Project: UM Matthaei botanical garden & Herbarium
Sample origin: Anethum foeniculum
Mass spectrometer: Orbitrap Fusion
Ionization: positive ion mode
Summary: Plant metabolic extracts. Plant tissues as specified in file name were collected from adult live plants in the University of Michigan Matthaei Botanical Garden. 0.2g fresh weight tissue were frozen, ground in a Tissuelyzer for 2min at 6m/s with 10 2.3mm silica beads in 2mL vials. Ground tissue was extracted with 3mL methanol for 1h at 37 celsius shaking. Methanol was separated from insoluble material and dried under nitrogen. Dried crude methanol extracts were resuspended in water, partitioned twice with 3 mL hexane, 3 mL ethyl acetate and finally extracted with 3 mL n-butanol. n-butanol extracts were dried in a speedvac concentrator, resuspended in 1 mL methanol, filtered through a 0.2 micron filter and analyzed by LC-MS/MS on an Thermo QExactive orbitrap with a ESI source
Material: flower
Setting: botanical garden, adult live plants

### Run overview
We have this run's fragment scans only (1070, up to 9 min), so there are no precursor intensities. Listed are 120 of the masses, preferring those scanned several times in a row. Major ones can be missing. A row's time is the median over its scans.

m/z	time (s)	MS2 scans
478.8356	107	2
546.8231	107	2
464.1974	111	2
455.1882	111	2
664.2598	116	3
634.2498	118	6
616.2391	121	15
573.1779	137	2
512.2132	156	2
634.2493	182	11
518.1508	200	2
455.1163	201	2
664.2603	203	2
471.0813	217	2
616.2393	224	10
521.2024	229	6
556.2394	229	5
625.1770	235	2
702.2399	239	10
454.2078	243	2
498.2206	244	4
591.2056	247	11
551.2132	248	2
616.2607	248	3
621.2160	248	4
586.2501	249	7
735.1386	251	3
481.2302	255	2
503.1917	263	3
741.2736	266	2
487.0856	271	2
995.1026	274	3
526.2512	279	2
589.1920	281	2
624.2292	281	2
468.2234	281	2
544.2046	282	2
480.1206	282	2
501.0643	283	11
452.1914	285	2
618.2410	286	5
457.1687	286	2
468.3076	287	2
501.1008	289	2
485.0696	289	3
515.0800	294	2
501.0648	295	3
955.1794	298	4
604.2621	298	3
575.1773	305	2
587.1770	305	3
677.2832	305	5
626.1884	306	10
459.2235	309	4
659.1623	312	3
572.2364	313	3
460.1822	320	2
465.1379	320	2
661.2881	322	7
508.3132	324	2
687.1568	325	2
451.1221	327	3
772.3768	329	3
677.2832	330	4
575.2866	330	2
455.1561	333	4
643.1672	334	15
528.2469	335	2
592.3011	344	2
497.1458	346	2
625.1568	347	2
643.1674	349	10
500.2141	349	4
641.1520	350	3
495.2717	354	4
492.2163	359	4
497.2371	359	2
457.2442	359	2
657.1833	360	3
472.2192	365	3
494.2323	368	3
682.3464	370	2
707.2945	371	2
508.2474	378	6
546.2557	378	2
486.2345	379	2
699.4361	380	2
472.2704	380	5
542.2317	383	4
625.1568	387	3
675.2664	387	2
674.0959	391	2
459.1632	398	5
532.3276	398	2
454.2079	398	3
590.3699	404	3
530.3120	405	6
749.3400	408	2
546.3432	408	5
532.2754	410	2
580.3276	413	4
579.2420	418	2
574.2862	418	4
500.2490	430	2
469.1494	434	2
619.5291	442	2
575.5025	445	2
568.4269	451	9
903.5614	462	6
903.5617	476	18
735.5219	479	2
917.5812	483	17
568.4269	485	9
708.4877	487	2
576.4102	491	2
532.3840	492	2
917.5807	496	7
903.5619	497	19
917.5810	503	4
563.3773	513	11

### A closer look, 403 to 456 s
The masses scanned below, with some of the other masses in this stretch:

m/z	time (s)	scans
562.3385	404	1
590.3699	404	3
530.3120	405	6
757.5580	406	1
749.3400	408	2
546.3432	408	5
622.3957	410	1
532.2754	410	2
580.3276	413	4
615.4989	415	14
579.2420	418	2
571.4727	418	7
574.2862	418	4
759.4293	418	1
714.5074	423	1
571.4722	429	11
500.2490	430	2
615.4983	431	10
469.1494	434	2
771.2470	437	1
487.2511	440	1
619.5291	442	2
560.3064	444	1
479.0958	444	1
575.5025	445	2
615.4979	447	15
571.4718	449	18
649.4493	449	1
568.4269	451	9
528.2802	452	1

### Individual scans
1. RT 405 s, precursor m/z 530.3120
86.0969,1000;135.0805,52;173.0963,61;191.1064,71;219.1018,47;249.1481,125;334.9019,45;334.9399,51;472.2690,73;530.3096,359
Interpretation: Tentative composition C30H44NO7+. (p = 0.66).
Peak assignments: m/z 530.3096 precursor | m/z 472.2690 C27H38NO6+ | m/z 249.1481 C15H21O3+ | m/z 219.1018 C13H15O3+ | m/z 191.1064 C12H15O2+ | m/z 173.0963 C12H13O+ | m/z 135.0805 C9H11O+ | m/z 86.0969 C5H12N+

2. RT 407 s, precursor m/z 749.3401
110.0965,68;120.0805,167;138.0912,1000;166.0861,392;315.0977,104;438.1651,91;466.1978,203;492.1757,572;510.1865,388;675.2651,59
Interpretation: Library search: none. No confident formula. By mass alone: 120.0805 C8H10N+, 110.0965 C7H12N+. Possible markers: 120.0805 (phenylalanine immonium).

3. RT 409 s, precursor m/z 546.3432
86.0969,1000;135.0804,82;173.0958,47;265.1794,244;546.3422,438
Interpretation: Tentative composition C31H48NO7+. (p = 0.68).
Peak assignments: m/z 546.3422 precursor | m/z 265.1794 C16H25O3+ | m/z 173.0958 C12H13O+ | m/z 135.0804 C9H11O+ | m/z 86.0969 C5H12N+

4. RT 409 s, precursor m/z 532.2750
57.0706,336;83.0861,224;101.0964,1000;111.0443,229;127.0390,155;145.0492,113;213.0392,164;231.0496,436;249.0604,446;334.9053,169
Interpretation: Likely formula C25H38O11 ([M+NH4]+, ion C25H42NO11+). This scan alone may not settle the call. (p = 0.80).
Peak assignments: m/z 249.0604 C9H13O8+ | m/z 231.0496 C9H11O7+ | m/z 213.0392 C9H9O6+ | m/z 145.0492 C6H9O4+ | m/z 127.0390 C6H7O3+ | m/z 111.0443 C6H7O2+ | m/z 101.0964 C6H13O+ | m/z 83.0861 C6H11+ | m/z 57.0706 C4H9+
Chance of each structure for C25H38O11 [M+NH4]+: CC=C1C(OC2OC(CO)C(O)C(O)C2O)OC=C(C(=O)OC)C1CC(=O)OCCC1CCCCC1: 0.13 | not listed: 0.87

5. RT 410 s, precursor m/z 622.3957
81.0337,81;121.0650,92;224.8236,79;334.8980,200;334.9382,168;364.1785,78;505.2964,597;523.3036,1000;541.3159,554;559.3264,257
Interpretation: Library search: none. No confident formula. By mass alone: 121.0650 C8H9O+, 81.0337 C5H5O+.

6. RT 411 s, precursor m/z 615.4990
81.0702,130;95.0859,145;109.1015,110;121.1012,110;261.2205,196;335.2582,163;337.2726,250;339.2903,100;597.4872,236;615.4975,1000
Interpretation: Tentative composition C39H67O5+.
Peak assignments: m/z 615.4975 precursor | m/z 597.4872 C39H65O4+ | m/z 339.2903 C21H39O3+ | m/z 337.2726 C21H37O3+ | m/z 335.2582 C21H35O3+ | m/z 261.2205 C18H29O+ | m/z 121.1012 C9H13+ | m/z 109.1015 C8H13+ | m/z 95.0859 C7H11+ | m/z 81.0702 C6H9+

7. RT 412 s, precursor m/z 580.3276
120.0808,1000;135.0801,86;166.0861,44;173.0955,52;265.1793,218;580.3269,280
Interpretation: Likely formula C34H45NO7 ([M+H]+, ion C34H46NO7+). (p = 0.76).
Peak assignments: m/z 580.3269 precursor | m/z 265.1793 C16H25O3+ | m/z 173.0955 C12H13O+ | m/z 166.0861 C9H12NO2+ | m/z 135.0801 C9H11O+ | m/z 120.0808 C8H10N+
Chance of each structure for C34H45NO7 [M+H]+: CCCCOCC(O)COc1ccc(C(C)(C)c2ccc(OCC(O)COC(=O)C(N)Cc3ccccc3)cc2)cc1 (in silico): 0.10 | not listed: 0.90

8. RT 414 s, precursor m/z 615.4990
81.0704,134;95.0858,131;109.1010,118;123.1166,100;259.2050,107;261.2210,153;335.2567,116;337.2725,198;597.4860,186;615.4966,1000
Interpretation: Likely formula C39H66O5 ([M+H]+, ion C39H67O5+). (p = 0.91). Class: Glycerolipids.
Peak assignments: m/z 615.4966 precursor | m/z 597.4860 C39H65O4+ | m/z 337.2725 C21H37O3+ | m/z 335.2567 C21H35O3+ | m/z 261.2210 C18H29O+ | m/z 259.2050 C18H27O+ | m/z 123.1166 C9H15+ | m/z 109.1010 C8H13+ | m/z 95.0858 C7H11+ | m/z 81.0704 C6H9+

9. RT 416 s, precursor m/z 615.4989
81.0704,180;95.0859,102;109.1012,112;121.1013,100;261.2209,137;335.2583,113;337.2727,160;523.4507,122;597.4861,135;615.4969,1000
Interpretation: Likely formula C39H66O5 ([M+H]+, ion C39H67O5+). (p = 0.92).
Peak assignments: m/z 615.4969 precursor | m/z 597.4861 C39H65O4+ | m/z 523.4507 C36H59O2+ | m/z 337.2727 C21H37O3+ | m/z 335.2583 C21H35O3+ | m/z 261.2209 C18H29O+ | m/z 121.1013 C9H13+ | m/z 109.1012 C8H13+ | m/z 95.0859 C7H11+ | m/z 81.0704 C6H9+

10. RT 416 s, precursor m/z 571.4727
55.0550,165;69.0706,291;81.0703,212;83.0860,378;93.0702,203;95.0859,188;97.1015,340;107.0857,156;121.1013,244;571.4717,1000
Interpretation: Ion formula C37H63O4+; adduct and structure open. (p = 0.99). Class: Glycerolipids.
Peak assignments: m/z 571.4717 precursor | m/z 121.1013 C9H13+ | m/z 107.0857 C8H11+ | m/z 97.1015 C7H13+ | m/z 95.0859 C7H11+ | m/z 93.0702 C7H9+ | m/z 83.0860 C6H11+ | m/z 81.0703 C6H9+ | m/z 69.0706 C5H9+ | m/z 55.0550 C4H7+

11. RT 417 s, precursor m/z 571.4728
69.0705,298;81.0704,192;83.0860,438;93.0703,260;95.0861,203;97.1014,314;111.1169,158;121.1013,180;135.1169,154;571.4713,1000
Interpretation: Ion formula C37H63O4+; adduct and structure open. (p = 0.99). Class: Glycerolipids.
Peak assignments: m/z 571.4713 precursor | m/z 135.1169 C10H15+ | m/z 121.1013 C9H13+ | m/z 111.1169 C8H15+ | m/z 97.1014 C7H13+ | m/z 95.0861 C7H11+ | m/z 93.0703 C7H9+ | m/z 83.0860 C6H11+ | m/z 81.0704 C6H9+ | m/z 69.0705 C5H9+

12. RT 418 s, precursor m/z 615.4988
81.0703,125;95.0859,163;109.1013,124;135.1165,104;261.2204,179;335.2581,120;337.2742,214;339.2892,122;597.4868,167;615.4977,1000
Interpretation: Likely formula C39H66O5 ([M+H]+, ion C39H67O5+). (p = 0.91). Class: Glycerolipids.
Peak assignments: m/z 615.4977 precursor | m/z 597.4868 C39H65O4+ | m/z 339.2892 C21H39O3+ | m/z 337.2742 C21H37O3+ | m/z 335.2581 C21H35O3+ | m/z 261.2204 C18H29O+ | m/z 135.1165 C10H15+ | m/z 109.1013 C8H13+ | m/z 95.0859 C7H11+ | m/z 81.0703 C6H9+

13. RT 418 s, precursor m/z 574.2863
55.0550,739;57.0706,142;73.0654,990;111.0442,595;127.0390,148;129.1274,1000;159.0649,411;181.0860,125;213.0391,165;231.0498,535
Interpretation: Likely formula C27H40O12 ([M+NH4]+, ion C27H44NO12+). (p = 0.75).
Peak assignments: m/z 231.0498 C9H11O7+ | m/z 213.0391 C9H9O6+ | m/z 181.0860 C10H13O3+ | m/z 159.0649 C7H11O4+ | m/z 129.1274 C8H17O+ | m/z 127.0390 C6H7O3+ | m/z 111.0442 C6H7O2+ | m/z 73.0654 C4H9O+ | m/z 57.0706 C4H9+ | m/z 55.0550 C4H7+

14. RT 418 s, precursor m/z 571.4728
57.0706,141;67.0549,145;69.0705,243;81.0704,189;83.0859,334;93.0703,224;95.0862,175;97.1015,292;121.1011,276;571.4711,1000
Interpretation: Ion formula C37H63O4+; adduct and structure open. (p = 0.99). Class: Glycerolipids.
Peak assignments: m/z 571.4711 precursor | m/z 121.1011 C9H13+ | m/z 97.1015 C7H13+ | m/z 95.0862 C7H11+ | m/z 93.0703 C7H9+ | m/z 83.0859 C6H11+ | m/z 81.0704 C6H9+ | m/z 69.0705 C5H9+ | m/z 67.0549 C5H7+ | m/z 57.0706 C4H9+

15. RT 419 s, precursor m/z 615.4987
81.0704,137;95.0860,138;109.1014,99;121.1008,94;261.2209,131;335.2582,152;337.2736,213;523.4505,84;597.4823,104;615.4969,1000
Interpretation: Likely formula C39H66O5 ([M+H]+, ion C39H67O5+). (p = 0.92).
Peak assignments: m/z 615.4969 precursor | m/z 523.4505 C36H59O2+ | m/z 337.2736 C21H37O3+ | m/z 335.2582 C21H35O3+ | m/z 261.2209 C18H29O+ | m/z 121.1008 C9H13+ | m/z 109.1014 C8H13+ | m/z 95.0860 C7H11+ | m/z 81.0704 C6H9+

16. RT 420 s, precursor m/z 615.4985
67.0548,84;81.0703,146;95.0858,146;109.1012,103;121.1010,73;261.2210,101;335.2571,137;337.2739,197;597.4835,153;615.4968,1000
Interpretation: Likely formula C39H66O5 ([M+H]+, ion C39H67O5+). (p = 0.93). Class: Glycerolipids.
Peak assignments: m/z 615.4968 precursor | m/z 337.2739 C21H37O3+ | m/z 335.2571 C21H35O3+ | m/z 261.2210 C18H29O+ | m/z 121.1010 C9H13+ | m/z 109.1012 C8H13+ | m/z 95.0858 C7H11+ | m/z 81.0703 C6H9+ | m/z 67.0548 C5H7+

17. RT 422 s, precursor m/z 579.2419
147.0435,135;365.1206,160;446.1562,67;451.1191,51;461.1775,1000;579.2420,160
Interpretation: Elutes with scan 13, and the two masses fit one molecule, C27H40O12, as [M+NH4]+ there and [M+Na]+ here. So this ion is probably C27H40NaO12+.
Peak assignments: m/z 579.2420 precursor | m/z 461.1775 C22H30NaO9+ | m/z 365.1206 C16H22NaO8+ | m/z 147.0435 C9H7O2+

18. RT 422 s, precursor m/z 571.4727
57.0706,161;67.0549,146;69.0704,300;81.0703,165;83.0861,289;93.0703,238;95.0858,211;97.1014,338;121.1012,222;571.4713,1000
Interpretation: Ion formula C37H63O4+; adduct and structure open. (p = 0.99). Class: Glycerolipids.
Peak assignments: m/z 571.4713 precursor | m/z 121.1012 C9H13+ | m/z 97.1014 C7H13+ | m/z 95.0858 C7H11+ | m/z 93.0703 C7H9+ | m/z 83.0861 C6H11+ | m/z 81.0703 C6H9+ | m/z 69.0704 C5H9+ | m/z 67.0549 C5H7+ | m/z 57.0706 C4H9+

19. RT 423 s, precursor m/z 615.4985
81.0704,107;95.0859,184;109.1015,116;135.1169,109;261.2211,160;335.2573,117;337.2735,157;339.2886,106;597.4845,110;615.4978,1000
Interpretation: Ion formula C39H67O5+; adduct and structure open. (p = 0.99).
Peak assignments: m/z 615.4978 precursor | m/z 339.2886 C21H39O3+ | m/z 337.2735 C21H37O3+ | m/z 335.2573 C21H35O3+ | m/z 261.2211 C18H29O+ | m/z 135.1169 C10H15+ | m/z 109.1015 C8H13+ | m/z 95.0859 C7H11+ | m/z 81.0704 C6H9+

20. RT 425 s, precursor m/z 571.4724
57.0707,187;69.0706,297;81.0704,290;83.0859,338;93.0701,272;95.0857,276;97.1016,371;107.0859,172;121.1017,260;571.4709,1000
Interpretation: Ion formula C37H63O4+; adduct and structure open. (p = 0.99). Class: Glycerolipids.
Peak assignments: m/z 571.4709 precursor | m/z 121.1017 C9H13+ | m/z 107.0859 C8H11+ | m/z 97.1016 C7H13+ | m/z 95.0857 C7H11+ | m/z 93.0701 C7H9+ | m/z 83.0859 C6H11+ | m/z 81.0704 C6H9+ | m/z 69.0706 C5H9+ | m/z 57.0707 C4H9+

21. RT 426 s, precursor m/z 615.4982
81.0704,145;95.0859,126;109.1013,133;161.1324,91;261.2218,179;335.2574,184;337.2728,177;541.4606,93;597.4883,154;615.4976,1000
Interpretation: Ion formula C39H67O5+; adduct and structure open. (p = 1.00). Class: Glycerolipids.
Peak assignments: m/z 615.4976 precursor | m/z 597.4883 C39H65O4+ | m/z 541.4606 C36H61O3+ | m/z 337.2728 C21H37O3+ | m/z 335.2574 C21H35O3+ | m/z 261.2218 C18H29O+ | m/z 161.1324 C12H17+ | m/z 109.1013 C8H13+ | m/z 95.0859 C7H11+ | m/z 81.0704 C6H9+

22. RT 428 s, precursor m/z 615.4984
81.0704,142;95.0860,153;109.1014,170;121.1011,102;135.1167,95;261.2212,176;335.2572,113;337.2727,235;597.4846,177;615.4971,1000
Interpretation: Likely formula C39H66O5 ([M+H]+, ion C39H67O5+). (p = 0.94). Class: Glycerolipids.
Peak assignments: m/z 615.4971 precursor | m/z 337.2727 C21H37O3+ | m/z 335.2572 C21H35O3+ | m/z 261.2212 C18H29O+ | m/z 135.1167 C10H15+ | m/z 121.1011 C9H13+ | m/z 109.1014 C8H13+ | m/z 95.0860 C7H11+ | m/z 81.0704 C6H9+

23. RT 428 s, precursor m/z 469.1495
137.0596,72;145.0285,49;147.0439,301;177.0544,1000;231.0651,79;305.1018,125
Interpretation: Ion formula C25H25O9+; adduct and structure open. (p = 0.99). Class: Cinnamic acids and derivatives.
Peak assignments: m/z 305.1018 C16H17O6+ | m/z 231.0651 C13H11O4+ | m/z 177.0544 C10H9O3+ | m/z 147.0439 C9H7O2+ | m/z 145.0285 C9H5O2+ | m/z 137.0596 C8H9O2+

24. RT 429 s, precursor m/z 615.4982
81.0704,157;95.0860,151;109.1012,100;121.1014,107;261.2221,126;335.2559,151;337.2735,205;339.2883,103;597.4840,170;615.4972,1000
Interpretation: Likely formula C39H66O5 ([M+H]+, ion C39H67O5+). (p = 0.94). Class: Glycerolipids.
Peak assignments: m/z 615.4972 precursor | m/z 339.2883 C21H39O3+ | m/z 337.2735 C21H37O3+ | m/z 261.2221 C18H29O+ | m/z 121.1014 C9H13+ | m/z 109.1012 C8H13+ | m/z 95.0860 C7H11+ | m/z 81.0704 C6H9+

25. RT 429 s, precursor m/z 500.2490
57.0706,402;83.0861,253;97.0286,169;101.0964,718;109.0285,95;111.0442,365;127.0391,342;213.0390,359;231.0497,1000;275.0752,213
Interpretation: Likely formula C24H34O10 ([M+NH4]+, ion C24H38NO10+). (p = 0.89).
Peak assignments: m/z 275.0752 C11H15O8+ | m/z 231.0497 C9H11O7+ | m/z 213.0390 C9H9O6+ | m/z 127.0391 C6H7O3+ | m/z 111.0442 C6H7O2+ | m/z 109.0285 C6H5O2+ | m/z 101.0964 C6H13O+ | m/z 97.0286 C5H5O2+ | m/z 83.0861 C6H11+ | m/z 57.0706 C4H9+

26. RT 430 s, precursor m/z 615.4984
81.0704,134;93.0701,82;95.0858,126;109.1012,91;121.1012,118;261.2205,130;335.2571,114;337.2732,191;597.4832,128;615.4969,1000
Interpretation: Likely formula C39H66O5 ([M+H]+, ion C39H67O5+). (p = 0.94). Class: Glycerolipids.
Peak assignments: m/z 615.4969 precursor | m/z 337.2732 C21H37O3+ | m/z 335.2571 C21H35O3+ | m/z 261.2205 C18H29O+ | m/z 121.1012 C9H13+ | m/z 109.1012 C8H13+ | m/z 95.0858 C7H11+ | m/z 93.0701 C7H9+ | m/z 81.0704 C6H9+

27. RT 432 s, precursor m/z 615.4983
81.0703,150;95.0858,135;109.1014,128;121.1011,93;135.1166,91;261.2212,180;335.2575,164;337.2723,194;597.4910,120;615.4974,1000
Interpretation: Ion formula C39H67O5+; adduct and structure open. (p = 0.99). Class: Glycerolipids.
Peak assignments: m/z 615.4974 precursor | m/z 597.4910 C39H65O4+ | m/z 337.2723 C21H37O3+ | m/z 335.2575 C21H35O3+ | m/z 261.2212 C18H29O+ | m/z 135.1166 C10H15+ | m/z 121.1011 C9H13+ | m/z 109.1014 C8H13+ | m/z 95.0858 C7H11+ | m/z 81.0703 C6H9+

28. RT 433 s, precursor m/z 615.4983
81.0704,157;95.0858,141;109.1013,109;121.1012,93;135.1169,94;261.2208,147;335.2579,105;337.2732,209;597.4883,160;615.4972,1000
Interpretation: Ion formula C39H67O5+; adduct and structure open. (p = 0.99). Class: Glycerolipids.
Peak assignments: m/z 615.4972 precursor | m/z 597.4883 C39H65O4+ | m/z 337.2732 C21H37O3+ | m/z 335.2579 C21H35O3+ | m/z 261.2208 C18H29O+ | m/z 135.1169 C10H15+ | m/z 121.1012 C9H13+ | m/z 109.1013 C8H13+ | m/z 95.0858 C7H11+ | m/z 81.0704 C6H9+

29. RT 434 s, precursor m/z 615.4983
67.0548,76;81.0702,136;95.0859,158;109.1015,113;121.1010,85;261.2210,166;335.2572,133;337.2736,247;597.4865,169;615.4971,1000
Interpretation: Ion formula C39H67O5+; adduct and structure open. (p = 0.99).
Peak assignments: m/z 615.4971 precursor | m/z 597.4865 C39H65O4+ | m/z 337.2736 C21H37O3+ | m/z 335.2572 C21H35O3+ | m/z 261.2210 C18H29O+ | m/z 121.1010 C9H13+ | m/z 109.1015 C8H13+ | m/z 95.0859 C7H11+ | m/z 81.0702 C6H9+ | m/z 67.0548 C5H7+

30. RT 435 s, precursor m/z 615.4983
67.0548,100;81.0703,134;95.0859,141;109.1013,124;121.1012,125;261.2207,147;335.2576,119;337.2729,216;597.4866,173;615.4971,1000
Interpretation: Ion formula C39H67O5+; adduct and structure open. (p = 0.99). Class: Glycerolipids.
Peak assignments: m/z 615.4971 precursor | m/z 597.4866 C39H65O4+ | m/z 337.2729 C21H37O3+ | m/z 335.2576 C21H35O3+ | m/z 261.2207 C18H29O+ | m/z 121.1012 C9H13+ | m/z 109.1013 C8H13+ | m/z 95.0859 C7H11+ | m/z 81.0703 C6H9+ | m/z 67.0548 C5H7+

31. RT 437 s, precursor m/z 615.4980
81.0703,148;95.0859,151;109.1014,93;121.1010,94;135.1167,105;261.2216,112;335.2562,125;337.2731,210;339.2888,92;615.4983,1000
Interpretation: Likely formula C39H66O5 ([M+H]+, ion C39H67O5+). (p = 0.91). Class: Glycerolipids.
Peak assignments: m/z 615.4983 precursor | m/z 339.2888 C21H39O3+ | m/z 337.2731 C21H37O3+ | m/z 261.2216 C18H29O+ | m/z 135.1167 C10H15+ | m/z 121.1010 C9H13+ | m/z 109.1014 C8H13+ | m/z 95.0859 C7H11+ | m/z 81.0703 C6H9+

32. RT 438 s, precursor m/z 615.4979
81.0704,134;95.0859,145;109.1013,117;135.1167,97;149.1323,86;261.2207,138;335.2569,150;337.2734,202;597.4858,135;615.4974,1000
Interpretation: Ion formula C39H67O5+; adduct and structure open. (p = 0.99).
Peak assignments: m/z 615.4974 precursor | m/z 597.4858 C39H65O4+ | m/z 337.2734 C21H37O3+ | m/z 335.2569 C21H35O3+ | m/z 261.2207 C18H29O+ | m/z 149.1323 C11H17+ | m/z 135.1167 C10H15+ | m/z 109.1013 C8H13+ | m/z 95.0859 C7H11+ | m/z 81.0704 C6H9+

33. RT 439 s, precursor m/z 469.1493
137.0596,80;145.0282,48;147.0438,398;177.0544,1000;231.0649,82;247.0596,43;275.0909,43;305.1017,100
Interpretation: Ion formula C25H25O9+; adduct and structure open. (p = 0.99). Class: Cinnamic acids and derivatives.
Peak assignments: m/z 305.1017 C16H17O6+ | m/z 275.0909 C15H15O5+ | m/z 247.0596 C13H11O5+ | m/z 231.0649 C13H11O4+ | m/z 177.0544 C10H9O3+ | m/z 147.0438 C9H7O2+ | m/z 145.0282 C9H5O2+ | m/z 137.0596 C8H9O2+

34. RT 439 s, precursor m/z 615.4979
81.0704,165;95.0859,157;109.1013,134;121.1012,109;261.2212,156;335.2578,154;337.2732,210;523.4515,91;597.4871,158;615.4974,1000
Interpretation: Ion formula C39H67O5+; adduct and structure open. (p = 0.99). Class: Glycerolipids.
Peak assignments: m/z 615.4974 precursor | m/z 597.4871 C39H65O4+ | m/z 523.4515 C36H59O2+ | m/z 337.2732 C21H37O3+ | m/z 335.2578 C21H35O3+ | m/z 261.2212 C18H29O+ | m/z 121.1012 C9H13+ | m/z 109.1013 C8H13+ | m/z 95.0859 C7H11+ | m/z 81.0704 C6H9+

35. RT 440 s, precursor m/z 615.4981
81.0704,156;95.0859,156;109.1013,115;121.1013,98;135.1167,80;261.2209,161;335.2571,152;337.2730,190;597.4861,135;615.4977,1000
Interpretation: Ion formula C39H67O5+; adduct and structure open. (p = 0.99).
Peak assignments: m/z 615.4977 precursor | m/z 597.4861 C39H65O4+ | m/z 337.2730 C21H37O3+ | m/z 335.2571 C21H35O3+ | m/z 261.2209 C18H29O+ | m/z 135.1167 C10H15+ | m/z 121.1013 C9H13+ | m/z 109.1013 C8H13+ | m/z 95.0859 C7H11+ | m/z 81.0704 C6H9+

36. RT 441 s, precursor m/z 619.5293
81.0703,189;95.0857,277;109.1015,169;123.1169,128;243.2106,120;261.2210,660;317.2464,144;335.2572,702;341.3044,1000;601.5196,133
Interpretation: Likely formula C39H70O5 ([M+H]+, ion C39H71O5+). (p = 1.00). Class: Glycerolipids.
Peak assignments: m/z 601.5196 C39H69O4+ | m/z 341.3044 C21H41O3+ | m/z 335.2572 C21H35O3+ | m/z 317.2464 C21H33O2+ | m/z 261.2210 C18H29O+ | m/z 243.2106 C18H27+ | m/z 123.1169 C9H15+ | m/z 109.1015 C8H13+ | m/z 95.0857 C7H11+ | m/z 81.0703 C6H9+

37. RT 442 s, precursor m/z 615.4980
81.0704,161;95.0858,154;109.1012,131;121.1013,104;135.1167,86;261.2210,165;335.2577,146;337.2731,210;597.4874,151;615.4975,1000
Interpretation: Ion formula C39H67O5+; adduct and structure open. (p = 0.99). Class: Glycerolipids.
Peak assignments: m/z 615.4975 precursor | m/z 597.4874 C39H65O4+ | m/z 337.2731 C21H37O3+ | m/z 335.2577 C21H35O3+ | m/z 261.2210 C18H29O+ | m/z 135.1167 C10H15+ | m/z 121.1013 C9H13+ | m/z 109.1012 C8H13+ | m/z 95.0858 C7H11+ | m/z 81.0704 C6H9+

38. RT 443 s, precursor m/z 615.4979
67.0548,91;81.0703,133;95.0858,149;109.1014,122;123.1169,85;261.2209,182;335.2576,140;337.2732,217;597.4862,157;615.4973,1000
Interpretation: Ion formula C39H67O5+; adduct and structure open. (p = 0.99).
Peak assignments: m/z 615.4973 precursor | m/z 597.4862 C39H65O4+ | m/z 337.2732 C21H37O3+ | m/z 335.2576 C21H35O3+ | m/z 261.2209 C18H29O+ | m/z 123.1169 C9H15+ | m/z 109.1014 C8H13+ | m/z 95.0858 C7H11+ | m/z 81.0703 C6H9+ | m/z 67.0548 C5H7+

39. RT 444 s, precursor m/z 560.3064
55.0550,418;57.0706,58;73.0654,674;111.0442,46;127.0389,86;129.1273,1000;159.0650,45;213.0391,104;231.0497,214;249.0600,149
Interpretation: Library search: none. Formula candidates: C27H46NO11+, score 0.77. The first would be C27H42O11 as [M+NH4]+. Under C27H46NO11+: assigned ions: 249.0600 C9H13O8+, 231.0497 C9H11O7+, 213.0391 C9H9O6+, 159.0650 C7H11O4+, 129.1273 C8H17O+, 127.0389 C6H7O3+, 111.0442 C6H7O2+, 73.0654 C4H9O+, 57.0706 C4H9+, 55.0550 C4H7+.

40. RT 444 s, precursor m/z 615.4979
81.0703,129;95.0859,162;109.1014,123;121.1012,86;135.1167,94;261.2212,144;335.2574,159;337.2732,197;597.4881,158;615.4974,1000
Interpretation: Ion formula C39H67O5+; adduct and structure open. (p = 1.00).
Peak assignments: m/z 615.4974 precursor | m/z 597.4881 C39H65O4+ | m/z 337.2732 C21H37O3+ | m/z 335.2574 C21H35O3+ | m/z 261.2212 C18H29O+ | m/z 135.1167 C10H15+ | m/z 121.1012 C9H13+ | m/z 109.1014 C8H13+ | m/z 95.0859 C7H11+ | m/z 81.0703 C6H9+

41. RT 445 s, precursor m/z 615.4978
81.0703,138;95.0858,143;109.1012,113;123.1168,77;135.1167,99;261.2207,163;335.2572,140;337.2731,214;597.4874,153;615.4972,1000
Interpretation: Ion formula C39H67O5+; adduct and structure open. (p = 0.99). Class: Glycerolipids.
Peak assignments: m/z 615.4972 precursor | m/z 597.4874 C39H65O4+ | m/z 337.2731 C21H37O3+ | m/z 335.2572 C21H35O3+ | m/z 261.2207 C18H29O+ | m/z 135.1167 C10H15+ | m/z 123.1168 C9H15+ | m/z 109.1012 C8H13+ | m/z 95.0858 C7H11+ | m/z 81.0703 C6H9+

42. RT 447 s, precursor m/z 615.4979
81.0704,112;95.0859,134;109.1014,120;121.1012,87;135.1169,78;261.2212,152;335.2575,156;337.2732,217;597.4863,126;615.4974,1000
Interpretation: Ion formula C39H67O5+; adduct and structure open. (p = 0.99). Class: Glycerolipids.
Peak assignments: m/z 615.4974 precursor | m/z 597.4863 C39H65O4+ | m/z 337.2732 C21H37O3+ | m/z 335.2575 C21H35O3+ | m/z 261.2212 C18H29O+ | m/z 135.1169 C10H15+ | m/z 121.1012 C9H13+ | m/z 109.1014 C8H13+ | m/z 95.0859 C7H11+ | m/z 81.0704 C6H9+

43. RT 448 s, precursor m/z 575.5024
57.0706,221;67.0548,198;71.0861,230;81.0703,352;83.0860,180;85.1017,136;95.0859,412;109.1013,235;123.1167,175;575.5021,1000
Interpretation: Likely formula C37H68O5 ([M+H-H2O]+, ion C37H67O4+). (p = 0.95). Class: Glycerolipids.
Peak assignments: m/z 575.5021 precursor | m/z 123.1167 C9H15+ | m/z 109.1013 C8H13+ | m/z 95.0859 C7H11+ | m/z 85.1017 C6H13+ | m/z 83.0860 C6H11+ | m/z 81.0703 C6H9+ | m/z 71.0861 C5H11+ | m/z 67.0548 C5H7+ | m/z 57.0706 C4H9+

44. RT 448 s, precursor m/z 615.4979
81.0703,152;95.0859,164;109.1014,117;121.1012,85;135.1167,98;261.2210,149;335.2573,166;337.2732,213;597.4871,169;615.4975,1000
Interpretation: Ion formula C39H67O5+; adduct and structure open. (p = 0.99).
Peak assignments: m/z 615.4975 precursor | m/z 597.4871 C39H65O4+ | m/z 337.2732 C21H37O3+ | m/z 335.2573 C21H35O3+ | m/z 261.2210 C18H29O+ | m/z 135.1167 C10H15+ | m/z 121.1012 C9H13+ | m/z 109.1014 C8H13+ | m/z 95.0859 C7H11+ | m/z 81.0703 C6H9+

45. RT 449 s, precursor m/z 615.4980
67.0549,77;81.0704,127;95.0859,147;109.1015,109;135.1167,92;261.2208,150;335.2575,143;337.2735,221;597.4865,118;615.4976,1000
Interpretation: Ion formula C39H67O5+; adduct and structure open. (p = 0.99). Class: Glycerolipids.
Peak assignments: m/z 615.4976 precursor | m/z 597.4865 C39H65O4+ | m/z 337.2735 C21H37O3+ | m/z 335.2575 C21H35O3+ | m/z 261.2208 C18H29O+ | m/z 135.1167 C10H15+ | m/z 109.1015 C8H13+ | m/z 95.0859 C7H11+ | m/z 81.0704 C6H9+ | m/z 67.0549 C5H7+

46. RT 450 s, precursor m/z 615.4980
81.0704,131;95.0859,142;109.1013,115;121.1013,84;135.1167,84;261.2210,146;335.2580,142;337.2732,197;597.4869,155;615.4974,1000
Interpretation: Ion formula C39H67O5+; adduct and structure open. (p = 0.99). Class: Glycerolipids.
Peak assignments: m/z 615.4974 precursor | m/z 597.4869 C39H65O4+ | m/z 337.2732 C21H37O3+ | m/z 335.2580 C21H35O3+ | m/z 261.2210 C18H29O+ | m/z 135.1167 C10H15+ | m/z 121.1013 C9H13+ | m/z 109.1013 C8H13+ | m/z 95.0859 C7H11+ | m/z 81.0704 C6H9+

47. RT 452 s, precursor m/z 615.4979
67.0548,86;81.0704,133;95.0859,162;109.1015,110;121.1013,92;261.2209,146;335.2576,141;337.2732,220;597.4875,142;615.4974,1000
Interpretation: Ion formula C39H67O5+; adduct and structure open. (p = 0.99). Class: Glycerolipids.
Peak assignments: m/z 615.4974 precursor | m/z 597.4875 C39H65O4+ | m/z 337.2732 C21H37O3+ | m/z 335.2576 C21H35O3+ | m/z 261.2209 C18H29O+ | m/z 121.1013 C9H13+ | m/z 109.1015 C8H13+ | m/z 95.0859 C7H11+ | m/z 81.0704 C6H9+ | m/z 67.0548 C5H7+

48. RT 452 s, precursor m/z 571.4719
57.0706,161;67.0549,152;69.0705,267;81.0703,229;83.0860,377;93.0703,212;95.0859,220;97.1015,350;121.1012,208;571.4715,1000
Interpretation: Ion formula C37H63O4+; adduct and structure open. (p = 0.99).
Peak assignments: m/z 571.4715 precursor | m/z 121.1012 C9H13+ | m/z 97.1015 C7H13+ | m/z 95.0859 C7H11+ | m/z 93.0703 C7H9+ | m/z 83.0860 C6H11+ | m/z 81.0703 C6H9+ | m/z 69.0705 C5H9+ | m/z 67.0549 C5H7+ | m/z 57.0706 C4H9+

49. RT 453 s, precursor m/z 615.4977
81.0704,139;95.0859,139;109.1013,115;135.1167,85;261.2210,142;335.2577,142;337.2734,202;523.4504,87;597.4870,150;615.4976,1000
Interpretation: Ion formula C39H67O5+; adduct and structure open. (p = 1.00).
Peak assignments: m/z 615.4976 precursor | m/z 597.4870 C39H65O4+ | m/z 523.4504 C36H59O2+ | m/z 337.2734 C21H37O3+ | m/z 335.2577 C21H35O3+ | m/z 261.2210 C18H29O+ | m/z 135.1167 C10H15+ | m/z 109.1013 C8H13+ | m/z 95.0859 C7H11+ | m/z 81.0704 C6H9+

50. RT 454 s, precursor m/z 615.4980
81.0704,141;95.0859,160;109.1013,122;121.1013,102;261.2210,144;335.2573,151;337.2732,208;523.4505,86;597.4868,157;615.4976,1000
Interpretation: Ion formula C39H67O5+; adduct and structure open. (p = 0.99). Class: Glycerolipids.
Peak assignments: m/z 615.4976 precursor | m/z 597.4868 C39H65O4+ | m/z 523.4505 C36H59O2+ | m/z 337.2732 C21H37O3+ | m/z 335.2573 C21H35O3+ | m/z 261.2210 C18H29O+ | m/z 121.1013 C9H13+ | m/z 109.1013 C8H13+ | m/z 95.0859 C7H11+ | m/z 81.0704 C6H9+

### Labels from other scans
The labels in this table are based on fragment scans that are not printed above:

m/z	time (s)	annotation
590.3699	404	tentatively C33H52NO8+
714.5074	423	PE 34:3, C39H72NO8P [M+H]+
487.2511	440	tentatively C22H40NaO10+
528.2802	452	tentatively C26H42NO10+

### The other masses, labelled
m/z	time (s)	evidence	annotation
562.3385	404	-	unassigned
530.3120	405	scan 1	tentatively C30H44NO7+
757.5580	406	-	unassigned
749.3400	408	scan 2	unassigned
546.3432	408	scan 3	tentatively C31H48NO7+
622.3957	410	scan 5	unassigned
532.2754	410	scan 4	probably C25H38O11 [M+NH4]+
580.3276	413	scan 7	probably C34H45NO7 [M+H]+
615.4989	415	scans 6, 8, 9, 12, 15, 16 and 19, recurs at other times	probably C39H66O5 [M+H]+ (perhaps background, or a peak's tail)
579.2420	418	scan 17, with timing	probably [M+Na]+ of the molecule that gives 574.2862 (C27H40O12)
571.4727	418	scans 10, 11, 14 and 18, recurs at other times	C37H63O4+ (perhaps background, or a peak's tail)
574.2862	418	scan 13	probably C27H40O12 [M+NH4]+
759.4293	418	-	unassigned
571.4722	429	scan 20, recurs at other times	C37H63O4+ (perhaps background, or a peak's tail)
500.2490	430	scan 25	probably C24H34O10 [M+NH4]+
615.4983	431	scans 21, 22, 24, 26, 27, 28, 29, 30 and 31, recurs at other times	probably C39H66O5 [M+H]+ (perhaps background, or a peak's tail)
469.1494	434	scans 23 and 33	C25H25O9+
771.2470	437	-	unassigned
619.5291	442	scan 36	probably C39H70O5 [M+H]+
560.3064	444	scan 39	unassigned
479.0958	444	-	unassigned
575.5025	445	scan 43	probably C37H68O5 [M+H-H2O]+
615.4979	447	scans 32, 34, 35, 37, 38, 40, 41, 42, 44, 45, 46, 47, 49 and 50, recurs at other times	C39H67O5+ (perhaps background, or a peak's tail)
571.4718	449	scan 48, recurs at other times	C37H63O4+ (perhaps background, or a peak's tail)
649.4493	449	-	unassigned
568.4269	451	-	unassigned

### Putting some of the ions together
- At 418 s, 2 masses probably come from one molecule, C27H40O12: 574.2862 [M+NH4]+ and 579.2420 [M+Na]+.